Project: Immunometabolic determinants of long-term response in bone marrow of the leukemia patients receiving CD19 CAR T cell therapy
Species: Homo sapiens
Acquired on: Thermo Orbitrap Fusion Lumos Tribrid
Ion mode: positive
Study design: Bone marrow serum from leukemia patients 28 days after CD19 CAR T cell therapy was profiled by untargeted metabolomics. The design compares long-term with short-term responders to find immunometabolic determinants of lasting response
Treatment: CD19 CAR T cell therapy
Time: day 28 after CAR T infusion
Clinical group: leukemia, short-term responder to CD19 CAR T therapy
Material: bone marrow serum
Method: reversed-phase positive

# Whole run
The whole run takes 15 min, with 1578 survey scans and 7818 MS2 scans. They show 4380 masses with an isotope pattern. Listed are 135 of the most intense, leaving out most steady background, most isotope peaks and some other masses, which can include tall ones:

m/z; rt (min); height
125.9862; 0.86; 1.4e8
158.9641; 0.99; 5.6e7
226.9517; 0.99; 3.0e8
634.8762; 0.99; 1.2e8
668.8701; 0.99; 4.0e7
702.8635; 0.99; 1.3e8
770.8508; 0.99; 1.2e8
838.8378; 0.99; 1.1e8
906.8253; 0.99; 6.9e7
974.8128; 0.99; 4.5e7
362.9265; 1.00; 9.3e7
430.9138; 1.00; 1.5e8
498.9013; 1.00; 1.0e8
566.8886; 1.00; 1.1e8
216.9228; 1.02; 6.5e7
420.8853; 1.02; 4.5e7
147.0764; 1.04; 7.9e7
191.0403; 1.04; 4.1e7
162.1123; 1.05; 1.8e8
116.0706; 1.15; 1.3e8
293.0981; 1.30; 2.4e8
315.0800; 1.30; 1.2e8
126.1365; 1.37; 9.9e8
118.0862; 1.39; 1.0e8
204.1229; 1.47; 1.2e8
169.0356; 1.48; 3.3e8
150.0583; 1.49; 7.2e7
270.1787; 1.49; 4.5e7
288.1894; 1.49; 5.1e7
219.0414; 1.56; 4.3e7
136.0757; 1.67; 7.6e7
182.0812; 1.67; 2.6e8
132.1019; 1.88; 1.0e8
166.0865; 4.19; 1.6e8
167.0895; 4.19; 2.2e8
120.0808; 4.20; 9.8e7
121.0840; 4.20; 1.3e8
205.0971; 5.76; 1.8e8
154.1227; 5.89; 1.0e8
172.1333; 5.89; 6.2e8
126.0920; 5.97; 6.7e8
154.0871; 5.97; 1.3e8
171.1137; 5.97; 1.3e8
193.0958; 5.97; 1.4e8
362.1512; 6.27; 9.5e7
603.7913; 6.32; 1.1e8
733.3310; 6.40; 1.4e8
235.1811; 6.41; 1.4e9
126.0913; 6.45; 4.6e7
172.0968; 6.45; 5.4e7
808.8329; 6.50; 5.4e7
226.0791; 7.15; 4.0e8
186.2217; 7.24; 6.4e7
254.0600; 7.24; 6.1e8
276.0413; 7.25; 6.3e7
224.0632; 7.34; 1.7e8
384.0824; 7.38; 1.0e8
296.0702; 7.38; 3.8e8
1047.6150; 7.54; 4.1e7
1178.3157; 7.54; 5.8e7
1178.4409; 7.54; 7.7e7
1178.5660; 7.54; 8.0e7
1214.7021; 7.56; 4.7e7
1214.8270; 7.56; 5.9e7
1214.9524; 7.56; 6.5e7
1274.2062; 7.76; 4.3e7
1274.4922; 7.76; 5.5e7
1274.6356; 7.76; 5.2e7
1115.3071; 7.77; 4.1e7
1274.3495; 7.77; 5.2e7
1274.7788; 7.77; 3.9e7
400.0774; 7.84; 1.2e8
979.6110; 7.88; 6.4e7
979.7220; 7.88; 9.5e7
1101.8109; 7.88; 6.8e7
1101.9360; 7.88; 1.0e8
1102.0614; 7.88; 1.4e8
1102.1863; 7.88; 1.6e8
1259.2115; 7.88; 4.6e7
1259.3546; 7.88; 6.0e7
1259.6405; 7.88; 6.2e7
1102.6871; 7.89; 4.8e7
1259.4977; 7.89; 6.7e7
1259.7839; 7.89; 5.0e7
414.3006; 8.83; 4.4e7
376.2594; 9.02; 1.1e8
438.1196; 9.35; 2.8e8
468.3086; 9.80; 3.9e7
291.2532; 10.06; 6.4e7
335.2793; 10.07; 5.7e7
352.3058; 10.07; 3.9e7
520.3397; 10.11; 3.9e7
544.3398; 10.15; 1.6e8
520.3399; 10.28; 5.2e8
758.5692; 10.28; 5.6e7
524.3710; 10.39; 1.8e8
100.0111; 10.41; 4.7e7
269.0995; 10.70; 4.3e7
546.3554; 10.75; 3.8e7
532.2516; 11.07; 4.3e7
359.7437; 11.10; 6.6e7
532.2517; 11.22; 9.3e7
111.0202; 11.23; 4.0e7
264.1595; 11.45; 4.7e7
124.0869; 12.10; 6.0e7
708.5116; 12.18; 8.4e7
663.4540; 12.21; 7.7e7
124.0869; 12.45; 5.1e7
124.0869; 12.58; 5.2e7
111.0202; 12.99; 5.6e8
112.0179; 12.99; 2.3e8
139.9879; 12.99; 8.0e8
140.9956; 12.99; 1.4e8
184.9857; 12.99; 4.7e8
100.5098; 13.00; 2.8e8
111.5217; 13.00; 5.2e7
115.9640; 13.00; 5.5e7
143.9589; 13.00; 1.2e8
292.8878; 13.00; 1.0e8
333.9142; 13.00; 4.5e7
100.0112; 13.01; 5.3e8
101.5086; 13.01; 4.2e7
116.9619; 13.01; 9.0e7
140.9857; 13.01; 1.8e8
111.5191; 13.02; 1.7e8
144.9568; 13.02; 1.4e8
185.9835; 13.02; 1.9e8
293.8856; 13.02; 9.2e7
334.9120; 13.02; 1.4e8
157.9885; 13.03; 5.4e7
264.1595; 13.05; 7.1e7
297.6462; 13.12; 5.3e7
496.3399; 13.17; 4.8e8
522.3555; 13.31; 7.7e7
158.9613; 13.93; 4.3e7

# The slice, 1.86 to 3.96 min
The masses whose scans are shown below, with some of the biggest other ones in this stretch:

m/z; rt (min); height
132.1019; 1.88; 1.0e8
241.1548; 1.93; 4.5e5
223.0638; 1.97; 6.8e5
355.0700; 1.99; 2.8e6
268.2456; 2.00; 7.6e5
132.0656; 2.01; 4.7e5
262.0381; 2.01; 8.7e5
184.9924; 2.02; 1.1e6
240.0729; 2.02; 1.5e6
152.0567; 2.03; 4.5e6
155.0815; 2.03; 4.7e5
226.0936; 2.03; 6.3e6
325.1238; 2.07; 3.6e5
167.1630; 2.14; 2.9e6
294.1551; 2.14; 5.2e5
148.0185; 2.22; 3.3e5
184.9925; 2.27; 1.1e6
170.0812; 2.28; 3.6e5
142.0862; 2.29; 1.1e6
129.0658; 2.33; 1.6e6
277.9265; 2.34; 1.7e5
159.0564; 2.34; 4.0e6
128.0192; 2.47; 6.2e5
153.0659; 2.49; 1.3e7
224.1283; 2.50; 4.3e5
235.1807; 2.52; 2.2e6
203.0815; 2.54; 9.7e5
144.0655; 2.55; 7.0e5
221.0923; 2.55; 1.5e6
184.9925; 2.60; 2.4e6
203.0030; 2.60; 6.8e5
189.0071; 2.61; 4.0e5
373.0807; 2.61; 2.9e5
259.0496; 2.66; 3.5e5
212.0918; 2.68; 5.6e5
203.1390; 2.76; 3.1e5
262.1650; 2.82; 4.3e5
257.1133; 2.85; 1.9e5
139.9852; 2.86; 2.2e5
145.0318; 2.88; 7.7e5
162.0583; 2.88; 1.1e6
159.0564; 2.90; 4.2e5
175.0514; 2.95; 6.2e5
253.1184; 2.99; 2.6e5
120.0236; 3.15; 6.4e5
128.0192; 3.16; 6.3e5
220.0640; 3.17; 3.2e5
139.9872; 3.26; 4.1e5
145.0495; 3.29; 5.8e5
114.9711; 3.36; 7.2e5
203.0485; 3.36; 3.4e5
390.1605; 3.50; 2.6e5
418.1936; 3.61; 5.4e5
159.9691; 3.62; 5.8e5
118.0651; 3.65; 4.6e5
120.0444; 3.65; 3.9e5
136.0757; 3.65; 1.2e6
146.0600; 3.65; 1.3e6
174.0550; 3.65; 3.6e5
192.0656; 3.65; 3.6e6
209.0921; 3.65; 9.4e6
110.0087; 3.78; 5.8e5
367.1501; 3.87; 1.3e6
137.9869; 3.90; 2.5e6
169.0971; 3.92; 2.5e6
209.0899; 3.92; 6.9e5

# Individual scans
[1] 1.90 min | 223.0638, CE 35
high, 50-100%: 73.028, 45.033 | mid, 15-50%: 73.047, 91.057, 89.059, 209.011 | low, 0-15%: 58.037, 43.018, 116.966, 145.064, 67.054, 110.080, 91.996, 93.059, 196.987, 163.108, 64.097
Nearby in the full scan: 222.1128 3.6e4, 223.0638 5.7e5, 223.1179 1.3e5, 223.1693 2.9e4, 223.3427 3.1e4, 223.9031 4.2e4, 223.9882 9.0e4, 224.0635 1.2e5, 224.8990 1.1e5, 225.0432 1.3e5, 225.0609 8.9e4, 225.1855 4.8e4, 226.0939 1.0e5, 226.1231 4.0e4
No annotation.

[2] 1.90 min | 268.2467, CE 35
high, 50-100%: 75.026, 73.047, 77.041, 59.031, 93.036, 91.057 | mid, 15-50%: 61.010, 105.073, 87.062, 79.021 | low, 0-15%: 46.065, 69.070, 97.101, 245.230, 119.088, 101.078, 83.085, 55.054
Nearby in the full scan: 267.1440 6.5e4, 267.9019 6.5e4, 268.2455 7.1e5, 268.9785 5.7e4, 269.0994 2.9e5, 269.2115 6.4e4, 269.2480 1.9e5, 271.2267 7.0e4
Unknown.

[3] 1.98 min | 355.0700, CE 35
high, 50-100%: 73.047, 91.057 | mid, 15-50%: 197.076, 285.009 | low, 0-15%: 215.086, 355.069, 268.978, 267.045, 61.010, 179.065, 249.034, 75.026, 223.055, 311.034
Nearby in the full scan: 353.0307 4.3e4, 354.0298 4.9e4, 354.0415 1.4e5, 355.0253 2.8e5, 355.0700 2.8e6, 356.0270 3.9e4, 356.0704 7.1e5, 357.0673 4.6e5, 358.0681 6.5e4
Reads as siloxane background ion. (p = 0.95)

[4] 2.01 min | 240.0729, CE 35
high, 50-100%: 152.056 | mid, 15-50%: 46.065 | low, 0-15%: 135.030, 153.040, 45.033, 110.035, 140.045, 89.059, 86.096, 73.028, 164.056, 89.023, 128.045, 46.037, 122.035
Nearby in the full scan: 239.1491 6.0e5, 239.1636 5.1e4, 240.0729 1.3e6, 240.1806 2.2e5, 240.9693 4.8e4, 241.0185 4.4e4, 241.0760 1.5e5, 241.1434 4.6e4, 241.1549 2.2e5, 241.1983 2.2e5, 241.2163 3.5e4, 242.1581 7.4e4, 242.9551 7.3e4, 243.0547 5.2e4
Likely 9-Carboxymethoxymethylguanine, Nc1nc2c(ncn2COCC(=O)O)c(=O)[nH]1 or a close isomer (C8H9N5O4, [M+H]+). (p = 0.77). Likely class: Imidazopyrimidines.
Candidates for C8H9N5O4 [M+H]+, with the chance of each: 9-Carboxymethoxymethylguanine, Nc1nc2c(ncn2COCC(=O)O)c(=O)[nH]1 (0.43); none of these (0.57)
Assigned peaks: 45.033 C2H5O+ loss of C6H5N5O3; 110.035 C4H4N3O+ loss of C4H6N2O3; 135.030 C5H3N4O+ loss of C3H7NO3; 140.045 C5H6N3O2+ loss of C3H4N2O2; 152.056 C5H6N5O+ loss of C3H4O3; 153.040 C5H5N4O2+ loss of C3H5NO2

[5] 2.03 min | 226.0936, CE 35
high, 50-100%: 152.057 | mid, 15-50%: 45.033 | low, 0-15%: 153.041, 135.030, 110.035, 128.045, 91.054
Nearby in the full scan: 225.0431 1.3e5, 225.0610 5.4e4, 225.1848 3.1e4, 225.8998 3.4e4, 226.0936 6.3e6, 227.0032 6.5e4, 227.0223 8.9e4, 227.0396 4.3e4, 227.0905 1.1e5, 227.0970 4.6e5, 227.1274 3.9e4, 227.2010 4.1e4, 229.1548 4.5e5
[M+H]+ of C8H11N5O3. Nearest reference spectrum Acyclovir, Nc1nc2c(ncn2COCCO)c(=O)[nH]1; the fit is partial, so an isomer is as likely.
Assigned peaks: 110.035 C4H4N3O+ loss of C4H8N2O2; 128.045 C4H6N3O2+ loss of C4H6N2O; 135.030 C5H3N4O+ loss of C3H9NO2; 152.057 C5H6N5O+ loss of C3H6O2; 153.041 C5H5N4O2+ loss of C3H7NO

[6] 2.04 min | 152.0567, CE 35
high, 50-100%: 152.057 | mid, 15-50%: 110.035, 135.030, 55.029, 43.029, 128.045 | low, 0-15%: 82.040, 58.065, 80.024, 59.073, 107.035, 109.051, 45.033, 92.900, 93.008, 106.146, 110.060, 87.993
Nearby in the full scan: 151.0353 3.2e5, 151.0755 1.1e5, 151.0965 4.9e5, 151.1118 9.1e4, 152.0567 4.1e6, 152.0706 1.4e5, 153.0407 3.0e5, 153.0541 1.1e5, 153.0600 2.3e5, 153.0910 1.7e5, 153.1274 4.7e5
Appears at about the same time as scan 5, which has this ion among its fragments, so it may be a piece broken off in the ion source. From this scan alone: The ion is C5H6N5O+. (p = 1.00). Likely class: Imidazopyrimidines. May be an in-source fragment.
Assigned peaks: 55.029 C2H3N2+ loss of C3H3N3O; 80.024 C3H2N3+ loss of C2H4N2O; 82.040 C3H4N3+ loss of C2H2N2O; 93.008 C4HN2O+ loss of CH5N3; 107.035 C4H3N4+ loss of CH3NO; 109.051 C4H5N4+ loss of HNCO; 110.035 C4H4N3O+ loss of CH2N2; 135.030 C5H3N4O+ loss of NH3; 152.057 precursor

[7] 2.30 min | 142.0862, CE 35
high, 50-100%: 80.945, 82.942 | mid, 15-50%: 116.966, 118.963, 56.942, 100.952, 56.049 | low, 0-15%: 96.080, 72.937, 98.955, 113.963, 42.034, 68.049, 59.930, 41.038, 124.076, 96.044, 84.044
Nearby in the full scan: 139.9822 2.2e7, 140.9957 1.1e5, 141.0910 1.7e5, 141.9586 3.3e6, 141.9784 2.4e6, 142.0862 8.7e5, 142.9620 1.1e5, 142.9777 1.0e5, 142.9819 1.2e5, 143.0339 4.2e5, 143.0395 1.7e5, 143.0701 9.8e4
The ion is C7H12NO2+. May be an in-source fragment. Some main peaks are unassigned, so the spectrum may be mixed. The spectrum may be mixed.

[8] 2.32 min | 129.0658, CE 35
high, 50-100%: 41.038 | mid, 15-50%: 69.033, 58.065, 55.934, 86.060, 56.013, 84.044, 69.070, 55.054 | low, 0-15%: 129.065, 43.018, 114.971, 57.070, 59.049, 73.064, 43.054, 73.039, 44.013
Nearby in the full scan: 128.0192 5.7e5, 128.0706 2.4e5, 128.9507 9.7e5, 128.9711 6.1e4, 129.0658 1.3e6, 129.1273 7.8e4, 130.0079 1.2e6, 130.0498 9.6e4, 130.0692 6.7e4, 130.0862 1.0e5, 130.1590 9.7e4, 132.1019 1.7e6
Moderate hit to 5,6-dihydro thymine, CC1CN=C(O)N=C1O; C5H8N2O2 as [M+H]+. The formula is firmer than the structure. Class: Diazines.
Assigned peaks: 41.038 C3H5+ loss of C2H4N2O2; 44.013 CH2NO+ loss of C4H7NO; 56.013 C2H2NO+ loss of C3H7NO; 58.065 C3H8N+ loss of C2HNO2; 69.033 C4H5O+ loss of CH4N2O; 73.039 C2H5N2O+ loss of C3H4O; 84.044 C4H6NO+ loss of CH3NO; 86.060 C4H8NO+ loss of HNCO; 129.065 precursor

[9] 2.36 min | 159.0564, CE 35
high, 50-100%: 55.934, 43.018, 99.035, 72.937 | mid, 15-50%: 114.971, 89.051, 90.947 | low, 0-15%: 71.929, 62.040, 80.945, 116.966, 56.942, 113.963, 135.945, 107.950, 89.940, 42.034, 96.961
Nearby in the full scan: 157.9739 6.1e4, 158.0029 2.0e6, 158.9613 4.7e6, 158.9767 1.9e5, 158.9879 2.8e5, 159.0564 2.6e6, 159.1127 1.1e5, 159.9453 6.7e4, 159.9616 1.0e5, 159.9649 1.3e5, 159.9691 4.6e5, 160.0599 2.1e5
Mass differences fit C2H4O2 to 99.035. The spectrum may be mixed.

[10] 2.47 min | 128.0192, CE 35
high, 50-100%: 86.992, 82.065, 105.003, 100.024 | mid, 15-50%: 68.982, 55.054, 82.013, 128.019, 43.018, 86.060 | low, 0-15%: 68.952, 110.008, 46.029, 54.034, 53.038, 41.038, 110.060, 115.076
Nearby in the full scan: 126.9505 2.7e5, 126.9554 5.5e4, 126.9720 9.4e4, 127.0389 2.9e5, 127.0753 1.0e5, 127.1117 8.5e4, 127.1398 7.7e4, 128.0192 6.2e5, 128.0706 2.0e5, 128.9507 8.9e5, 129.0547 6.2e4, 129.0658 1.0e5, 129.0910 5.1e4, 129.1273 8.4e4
Mass differences fit H2O to 110.008, CO to 100.024, CH2O2 to 82.013.

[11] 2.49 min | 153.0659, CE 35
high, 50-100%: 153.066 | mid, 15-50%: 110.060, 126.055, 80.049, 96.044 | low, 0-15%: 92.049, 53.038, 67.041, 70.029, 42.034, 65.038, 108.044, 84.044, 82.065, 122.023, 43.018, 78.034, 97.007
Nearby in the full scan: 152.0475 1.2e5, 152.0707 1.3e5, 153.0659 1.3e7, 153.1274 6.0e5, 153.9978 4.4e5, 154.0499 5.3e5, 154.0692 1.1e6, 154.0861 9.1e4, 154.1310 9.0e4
[M+H]+ of C7H8N2O2: N1-Methyl-2-pyridone-5-carboxamide, Cn1cc(C(N)=O)ccc1=O, or an isomer much like it. (p = 0.95). Likely class: Pyridines and derivatives.
Candidates for C7H8N2O2 [M+H]+, with the chance of each: N1-Methyl-2-pyridone-5-carboxamide, Cn1cc(C(N)=O)ccc1=O (0.47); none of these (0.53)
Assigned peaks: 42.034 C2H4N+ loss of C5H5NO2; 43.018 C2H3O+ loss of C5H6N2O; 53.038 C4H5+ loss of C3H4N2O2; 65.038 C5H5+ loss of C2H4N2O2; 70.029 C3H4NO+ loss of C4H5NO; 78.034 C5H4N+ loss of C2H5NO2; 80.049 C5H6N+ loss of C2H3NO2; 82.065 C5H8N+ loss of C2HNO2; 84.044 C4H6NO+ loss of C3H3NO; 92.049 C6H6N+ loss of CH3NO2; 96.044 C5H6NO+ loss of C2H3NO; 108.044 C6H6NO+ loss of CH3NO; 110.060 C6H8NO+ loss of HNCO; 122.023 C6H4NO2+ loss of CH5N; 126.055 C6H8NO2+ loss of HCN; 153.066 precursor

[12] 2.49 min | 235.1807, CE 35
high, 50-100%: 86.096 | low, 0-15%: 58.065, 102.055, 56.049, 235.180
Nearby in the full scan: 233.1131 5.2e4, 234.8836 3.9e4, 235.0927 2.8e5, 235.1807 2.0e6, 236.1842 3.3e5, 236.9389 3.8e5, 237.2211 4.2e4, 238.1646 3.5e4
Ion C14H23N2O+, likely [M+H]+ of C14H22N2O; structure open. (p = 0.97).
Assigned peaks: 86.096 C5H12N+ loss of C9H11NO; 235.180 precursor

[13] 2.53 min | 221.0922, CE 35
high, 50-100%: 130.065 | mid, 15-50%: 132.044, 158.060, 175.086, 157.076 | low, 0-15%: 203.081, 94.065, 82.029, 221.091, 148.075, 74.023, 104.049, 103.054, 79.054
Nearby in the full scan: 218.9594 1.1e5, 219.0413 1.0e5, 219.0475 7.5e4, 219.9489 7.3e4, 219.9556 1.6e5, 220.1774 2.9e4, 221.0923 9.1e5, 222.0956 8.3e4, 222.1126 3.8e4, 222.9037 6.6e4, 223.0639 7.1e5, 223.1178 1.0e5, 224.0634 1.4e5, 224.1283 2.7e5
Ion C11H13N2O3+, likely [M+H]+ of C11H12N2O3; structure open. (p = 0.98). Likely class: Indoles and derivatives.
Candidates for C11H12N2O3 [M+H]+, with the chance of each: Oxindolylalanine, NC(CC1C(=O)Nc2ccccc21)C(=O)O (0.35); 2-amino-3-(3-hydroxyindol-3-yl)propanoic acid, NC(CC1(O)C=Nc2ccccc21)C(=O)O (0.05); 2-(3-amino-2-oxo-3,4-dihydro-1H-quinolin-4-yl)acetic acid, NC1C(=O)Nc2ccccc2C1CC(=O)O (0.04); NC1CC2(O)C(O)c3ccccc3N2C1=O (in silico) (0.03); none of these (0.53)
Assigned peaks: 94.065 C6H8N+ loss of C5H5NO3; 130.065 C9H8N+ loss of C2H5NO3; 132.044 C8H6NO+ loss of C3H7NO2; 157.076 C10H9N2+ loss of CH2O2 + H2O; 158.060 C10H8NO+ loss of CH5NO2; 175.086 C10H11N2O+ loss of CH2O2; 203.081 C11H11N2O2+ loss of H2O; 221.091 precursor

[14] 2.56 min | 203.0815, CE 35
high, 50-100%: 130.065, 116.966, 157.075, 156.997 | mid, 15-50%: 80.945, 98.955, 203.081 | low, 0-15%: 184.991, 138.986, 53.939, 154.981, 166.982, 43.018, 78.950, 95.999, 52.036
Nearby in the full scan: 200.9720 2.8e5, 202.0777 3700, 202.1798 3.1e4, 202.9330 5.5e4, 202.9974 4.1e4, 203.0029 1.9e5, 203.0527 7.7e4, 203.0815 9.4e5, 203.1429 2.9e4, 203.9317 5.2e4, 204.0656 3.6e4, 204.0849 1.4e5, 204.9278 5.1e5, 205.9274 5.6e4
Ion formula probably C11H11N2O2+. Some main peaks are unassigned, so the spectrum may be mixed.

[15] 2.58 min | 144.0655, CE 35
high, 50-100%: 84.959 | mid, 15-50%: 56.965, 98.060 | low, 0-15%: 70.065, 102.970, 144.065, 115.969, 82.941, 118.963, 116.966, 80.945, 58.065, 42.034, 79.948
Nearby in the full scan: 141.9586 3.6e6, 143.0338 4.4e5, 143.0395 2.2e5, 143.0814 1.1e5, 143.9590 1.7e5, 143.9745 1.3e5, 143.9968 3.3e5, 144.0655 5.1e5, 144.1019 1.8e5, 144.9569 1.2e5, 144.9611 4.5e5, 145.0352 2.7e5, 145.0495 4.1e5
Not annotated. The spectrum may be mixed.

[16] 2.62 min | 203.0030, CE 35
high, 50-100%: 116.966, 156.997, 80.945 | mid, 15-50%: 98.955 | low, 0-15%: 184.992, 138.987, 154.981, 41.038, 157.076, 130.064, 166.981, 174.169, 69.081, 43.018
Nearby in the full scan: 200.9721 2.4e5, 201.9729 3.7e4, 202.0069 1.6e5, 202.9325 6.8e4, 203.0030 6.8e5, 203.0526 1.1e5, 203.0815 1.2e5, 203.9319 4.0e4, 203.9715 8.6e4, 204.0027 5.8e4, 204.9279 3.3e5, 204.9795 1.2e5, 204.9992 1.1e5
Reads as inorganic or metal-containing ion. (p = 0.80)

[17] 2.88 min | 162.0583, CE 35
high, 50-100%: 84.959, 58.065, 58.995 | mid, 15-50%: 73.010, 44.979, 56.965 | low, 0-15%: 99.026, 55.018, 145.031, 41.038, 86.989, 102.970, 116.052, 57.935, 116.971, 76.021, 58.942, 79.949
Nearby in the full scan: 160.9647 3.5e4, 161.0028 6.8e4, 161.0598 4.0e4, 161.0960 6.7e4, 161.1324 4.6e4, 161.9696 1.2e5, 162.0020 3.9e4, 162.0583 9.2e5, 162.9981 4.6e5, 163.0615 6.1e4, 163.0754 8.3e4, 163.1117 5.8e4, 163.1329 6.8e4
Ion C6H12NO2S+, likely [M+H]+ of C6H11NO2S; structure open. (p = 0.91). Likely class: Carboxylic acids and derivatives.
Candidates for C6H11NO2S [M+H]+, with the chance of each: 2-ethyl-1,3-thiazolidine-4-carboxylic acid, CCC1NC(C(=O)O)CS1 (0.20); CC1(C)NC(C(=O)O)CS1 (0.20); none of these (0.60)
Assigned peaks: 41.038 C3H5+ loss of C3H7NO2S; 44.979 CHS+ loss of C5H11NO2; 55.018 C3H3O+ loss of C3H9NOS; 58.065 C3H8N+ loss of C3H4O2S; 58.995 C2H3S+ loss of C4H9NO2; 73.010 C3H5S+ loss of C3H7NO2; 76.021 C2H6NS+ loss of C4H6O2; 86.989 C3H3OS+ loss of C3H9NO; 99.026 C5H7S+ loss of CH5NO2; 116.052 C5H10NS+ loss of CH2O2; 145.031 C6H9O2S+ loss of NH3

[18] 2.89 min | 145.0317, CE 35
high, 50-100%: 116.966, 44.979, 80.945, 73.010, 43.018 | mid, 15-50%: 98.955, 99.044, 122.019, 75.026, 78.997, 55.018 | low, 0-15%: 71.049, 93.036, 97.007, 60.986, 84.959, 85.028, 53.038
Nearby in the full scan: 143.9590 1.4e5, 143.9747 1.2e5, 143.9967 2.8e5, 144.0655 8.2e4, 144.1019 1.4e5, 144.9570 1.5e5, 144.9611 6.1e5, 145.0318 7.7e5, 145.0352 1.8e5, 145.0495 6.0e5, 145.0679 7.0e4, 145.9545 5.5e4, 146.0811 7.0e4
Appears at about the same time as scan 17, and the two masses fit one molecule, C6H11NO2S, as [M+H]+ there and [M+H-NH3]+ here. That would make the ion C6H9O2S+.
Assigned peaks: 43.018 C2H3O+ loss of C4H6OS; 44.979 CHS+ loss of C5H8O2; 53.038 C4H5+ loss of C2H4O2S; 55.018 C3H3O+ loss of C3H6OS; 71.049 C4H7O+ loss of C2H2OS; 73.010 C3H5S+ loss of C3H4O2; 75.026 C3H7S+ loss of C3H2O2; 85.028 C4H5O2+ loss of C2H4S; 99.044 C5H7O2+ loss of CH2S

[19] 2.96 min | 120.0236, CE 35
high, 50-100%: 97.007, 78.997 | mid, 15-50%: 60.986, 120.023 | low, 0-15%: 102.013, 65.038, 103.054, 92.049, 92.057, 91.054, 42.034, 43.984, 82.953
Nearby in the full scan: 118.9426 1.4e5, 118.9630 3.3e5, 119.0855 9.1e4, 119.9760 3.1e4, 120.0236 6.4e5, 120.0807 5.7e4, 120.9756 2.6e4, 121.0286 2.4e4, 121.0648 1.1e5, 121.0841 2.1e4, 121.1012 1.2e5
Mass differences fit H2O to 102.013.

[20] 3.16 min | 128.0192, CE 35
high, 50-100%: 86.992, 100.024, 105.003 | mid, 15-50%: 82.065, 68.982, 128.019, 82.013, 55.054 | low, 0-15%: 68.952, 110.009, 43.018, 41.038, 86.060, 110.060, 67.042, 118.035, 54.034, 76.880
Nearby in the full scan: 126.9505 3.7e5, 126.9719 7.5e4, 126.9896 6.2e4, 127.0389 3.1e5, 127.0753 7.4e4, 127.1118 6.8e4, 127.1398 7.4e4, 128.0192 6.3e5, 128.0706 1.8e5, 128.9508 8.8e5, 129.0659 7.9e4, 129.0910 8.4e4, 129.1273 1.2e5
Mass differences fit H2O to 110.009, CO to 100.024, CH2O2 to 82.013.

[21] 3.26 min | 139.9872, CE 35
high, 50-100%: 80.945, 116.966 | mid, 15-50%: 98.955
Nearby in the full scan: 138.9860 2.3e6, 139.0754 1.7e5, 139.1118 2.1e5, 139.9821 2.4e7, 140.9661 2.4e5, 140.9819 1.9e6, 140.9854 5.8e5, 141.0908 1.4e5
Reads as inorganic or metal-containing ion. (p = 0.80) The spectrum may be mixed.

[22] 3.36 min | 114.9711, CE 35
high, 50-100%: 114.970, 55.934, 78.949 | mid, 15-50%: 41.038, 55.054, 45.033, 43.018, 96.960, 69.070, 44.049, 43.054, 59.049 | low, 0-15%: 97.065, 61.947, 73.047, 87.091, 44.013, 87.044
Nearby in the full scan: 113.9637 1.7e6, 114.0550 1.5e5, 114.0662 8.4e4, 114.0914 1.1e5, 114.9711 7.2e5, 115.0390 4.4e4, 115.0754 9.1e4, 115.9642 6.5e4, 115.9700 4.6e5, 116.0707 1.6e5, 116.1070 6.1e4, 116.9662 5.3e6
Mass differences fit H2O to 96.960, 2 H2O to 78.949.

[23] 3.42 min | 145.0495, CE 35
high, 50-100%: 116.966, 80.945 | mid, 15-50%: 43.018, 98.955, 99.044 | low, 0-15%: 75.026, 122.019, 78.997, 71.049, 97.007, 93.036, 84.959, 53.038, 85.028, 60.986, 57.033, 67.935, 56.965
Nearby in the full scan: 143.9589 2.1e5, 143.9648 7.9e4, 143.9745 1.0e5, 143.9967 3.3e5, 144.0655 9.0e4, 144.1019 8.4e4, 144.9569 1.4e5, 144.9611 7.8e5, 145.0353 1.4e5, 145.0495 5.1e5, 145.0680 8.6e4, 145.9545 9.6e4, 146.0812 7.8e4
The ion is C6H9O4+. Some main peaks are unassigned, so the spectrum may be mixed. The spectrum may be mixed.

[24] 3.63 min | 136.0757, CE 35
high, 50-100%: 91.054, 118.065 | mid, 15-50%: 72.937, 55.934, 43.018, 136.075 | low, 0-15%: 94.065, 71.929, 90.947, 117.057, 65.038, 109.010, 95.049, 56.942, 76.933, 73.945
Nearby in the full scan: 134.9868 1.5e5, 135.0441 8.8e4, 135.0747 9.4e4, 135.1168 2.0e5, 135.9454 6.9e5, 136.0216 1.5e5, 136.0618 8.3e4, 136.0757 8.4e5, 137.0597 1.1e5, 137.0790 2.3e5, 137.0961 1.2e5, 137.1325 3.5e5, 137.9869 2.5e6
Mass differences fit H2O to 118.065, CH3NO to 91.054. The spectrum may be mixed.

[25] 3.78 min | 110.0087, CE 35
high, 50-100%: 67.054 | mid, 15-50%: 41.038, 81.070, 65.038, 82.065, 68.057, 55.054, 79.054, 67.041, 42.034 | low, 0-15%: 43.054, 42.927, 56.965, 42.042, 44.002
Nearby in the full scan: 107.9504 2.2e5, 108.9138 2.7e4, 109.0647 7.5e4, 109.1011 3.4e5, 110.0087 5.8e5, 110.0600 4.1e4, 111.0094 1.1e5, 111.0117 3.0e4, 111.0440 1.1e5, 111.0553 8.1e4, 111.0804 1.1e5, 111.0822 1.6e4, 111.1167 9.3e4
Unassigned.

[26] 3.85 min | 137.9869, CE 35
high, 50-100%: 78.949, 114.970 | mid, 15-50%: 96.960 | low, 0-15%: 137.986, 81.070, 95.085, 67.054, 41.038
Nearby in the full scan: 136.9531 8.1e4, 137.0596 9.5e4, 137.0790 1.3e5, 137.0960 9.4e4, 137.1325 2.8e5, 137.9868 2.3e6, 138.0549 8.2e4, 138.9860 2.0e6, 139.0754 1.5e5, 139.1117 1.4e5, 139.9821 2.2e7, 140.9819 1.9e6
Not annotated.

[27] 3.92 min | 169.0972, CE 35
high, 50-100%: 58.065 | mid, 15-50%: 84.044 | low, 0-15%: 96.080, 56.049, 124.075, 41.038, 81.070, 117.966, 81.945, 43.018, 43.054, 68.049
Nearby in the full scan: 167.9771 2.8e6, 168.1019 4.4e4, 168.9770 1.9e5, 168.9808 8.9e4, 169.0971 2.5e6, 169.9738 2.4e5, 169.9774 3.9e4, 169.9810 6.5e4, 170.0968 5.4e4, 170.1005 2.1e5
Ion C8H13N2O2+, likely [M+H]+ of C8H12N2O2; structure open. (p = 0.78).
Assigned peaks: 41.038 C3H5+ loss of C5H8N2O2; 56.049 C3H6N+ loss of C5H7NO2; 58.065 C3H8N+ loss of C5H5NO2; 84.044 C4H6NO+ loss of C4H7NO; 96.080 C6H10N+ loss of C2H3NO2; 124.075 C7H10NO+ loss of CH3NO

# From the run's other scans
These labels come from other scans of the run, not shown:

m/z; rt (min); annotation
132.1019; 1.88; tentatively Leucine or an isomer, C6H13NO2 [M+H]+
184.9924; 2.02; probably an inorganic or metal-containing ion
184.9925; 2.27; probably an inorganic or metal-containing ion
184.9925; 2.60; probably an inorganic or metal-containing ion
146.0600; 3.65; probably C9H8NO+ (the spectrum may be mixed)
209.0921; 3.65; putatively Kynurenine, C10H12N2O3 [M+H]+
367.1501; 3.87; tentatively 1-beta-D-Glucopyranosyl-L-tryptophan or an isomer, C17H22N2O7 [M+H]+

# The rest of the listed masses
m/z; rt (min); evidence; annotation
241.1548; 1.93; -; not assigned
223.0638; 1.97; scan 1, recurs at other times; not assigned (perhaps background, or a peak's tail)
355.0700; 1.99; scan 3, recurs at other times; probably a siloxane background ion (perhaps background, or a peak's tail)
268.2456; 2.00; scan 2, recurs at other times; not assigned (perhaps background, or a peak's tail)
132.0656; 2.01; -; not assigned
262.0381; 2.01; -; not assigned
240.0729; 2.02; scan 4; likely 9-Carboxymethoxymethylguanine or an isomer, C8H9N5O4 [M+H]+
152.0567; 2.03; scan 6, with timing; C5H6N5O+, probably an in-source fragment of the molecule that gives 226.0936 (tentatively Acyclovir or an isomer)
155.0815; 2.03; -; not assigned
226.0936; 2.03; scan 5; tentatively Acyclovir or an isomer, C8H11N5O3 [M+H]+
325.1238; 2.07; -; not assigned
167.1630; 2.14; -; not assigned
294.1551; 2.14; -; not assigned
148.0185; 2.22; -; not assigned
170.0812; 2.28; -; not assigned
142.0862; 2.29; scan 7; probably C7H12NO2+ (the spectrum may be mixed)
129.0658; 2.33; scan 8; tentatively 5,6-dihydro thymine or an isomer, C5H8N2O2 [M+H]+
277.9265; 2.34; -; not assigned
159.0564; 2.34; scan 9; not assigned
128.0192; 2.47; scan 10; not assigned
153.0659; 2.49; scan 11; N1-Methyl-2-pyridone-5-carboxamide or an isomer, C7H8N2O2 [M+H]+
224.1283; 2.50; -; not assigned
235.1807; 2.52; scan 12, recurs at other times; probably C14H22N2O [M+H]+ (perhaps background, or a peak's tail)
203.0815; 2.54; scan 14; tentatively C11H11N2O2+ (the spectrum may be mixed)
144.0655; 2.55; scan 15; not assigned
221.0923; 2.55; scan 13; probably C11H12N2O3 [M+H]+
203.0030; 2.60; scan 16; probably an inorganic or metal-containing ion
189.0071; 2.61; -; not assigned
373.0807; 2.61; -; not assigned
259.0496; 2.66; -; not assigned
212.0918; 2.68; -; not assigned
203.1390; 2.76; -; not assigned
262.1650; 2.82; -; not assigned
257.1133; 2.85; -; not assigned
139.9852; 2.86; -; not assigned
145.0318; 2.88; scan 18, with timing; probably [M+H-NH3]+ of the molecule that gives 162.0583 (C6H11NO2S)
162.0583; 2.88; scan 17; probably C6H11NO2S [M+H]+
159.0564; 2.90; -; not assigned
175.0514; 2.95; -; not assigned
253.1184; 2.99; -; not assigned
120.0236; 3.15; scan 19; not assigned
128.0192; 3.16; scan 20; not assigned
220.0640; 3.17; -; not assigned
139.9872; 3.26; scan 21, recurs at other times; probably an inorganic or metal-containing ion (perhaps background, or a peak's tail)
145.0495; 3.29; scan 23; probably C6H9O4+ (the spectrum may be mixed)
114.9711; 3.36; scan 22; not assigned
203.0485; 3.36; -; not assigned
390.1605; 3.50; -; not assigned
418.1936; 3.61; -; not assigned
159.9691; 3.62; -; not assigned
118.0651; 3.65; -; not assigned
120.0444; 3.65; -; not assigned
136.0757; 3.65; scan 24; not assigned
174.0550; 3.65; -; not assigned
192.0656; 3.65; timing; probably [M+H-NH3]+ of the molecule that gives 209.0921 (putatively Kynurenine)
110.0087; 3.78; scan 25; not assigned
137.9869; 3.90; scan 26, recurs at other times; not assigned (perhaps background, or a peak's tail)
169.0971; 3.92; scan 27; probably C8H12N2O2 [M+H]+
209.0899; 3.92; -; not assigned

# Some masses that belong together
- At 2.03 min, 2 masses probably come from one molecule, tentatively Acyclovir or an isomer (C8H11N5O3): 226.0936 [M+H]+ and 152.0567 fragment.
- At 2.88 min, 2 masses probably come from one molecule, C6H11NO2S: 162.0583 [M+H]+ and 145.0318 [M+H-NH3]+.
- At 3.65 min, 2 masses probably come from one molecule, putatively Kynurenine (C10H12N2O3): 209.0921 [M+H]+ and 192.0656 [M+H-NH3]+.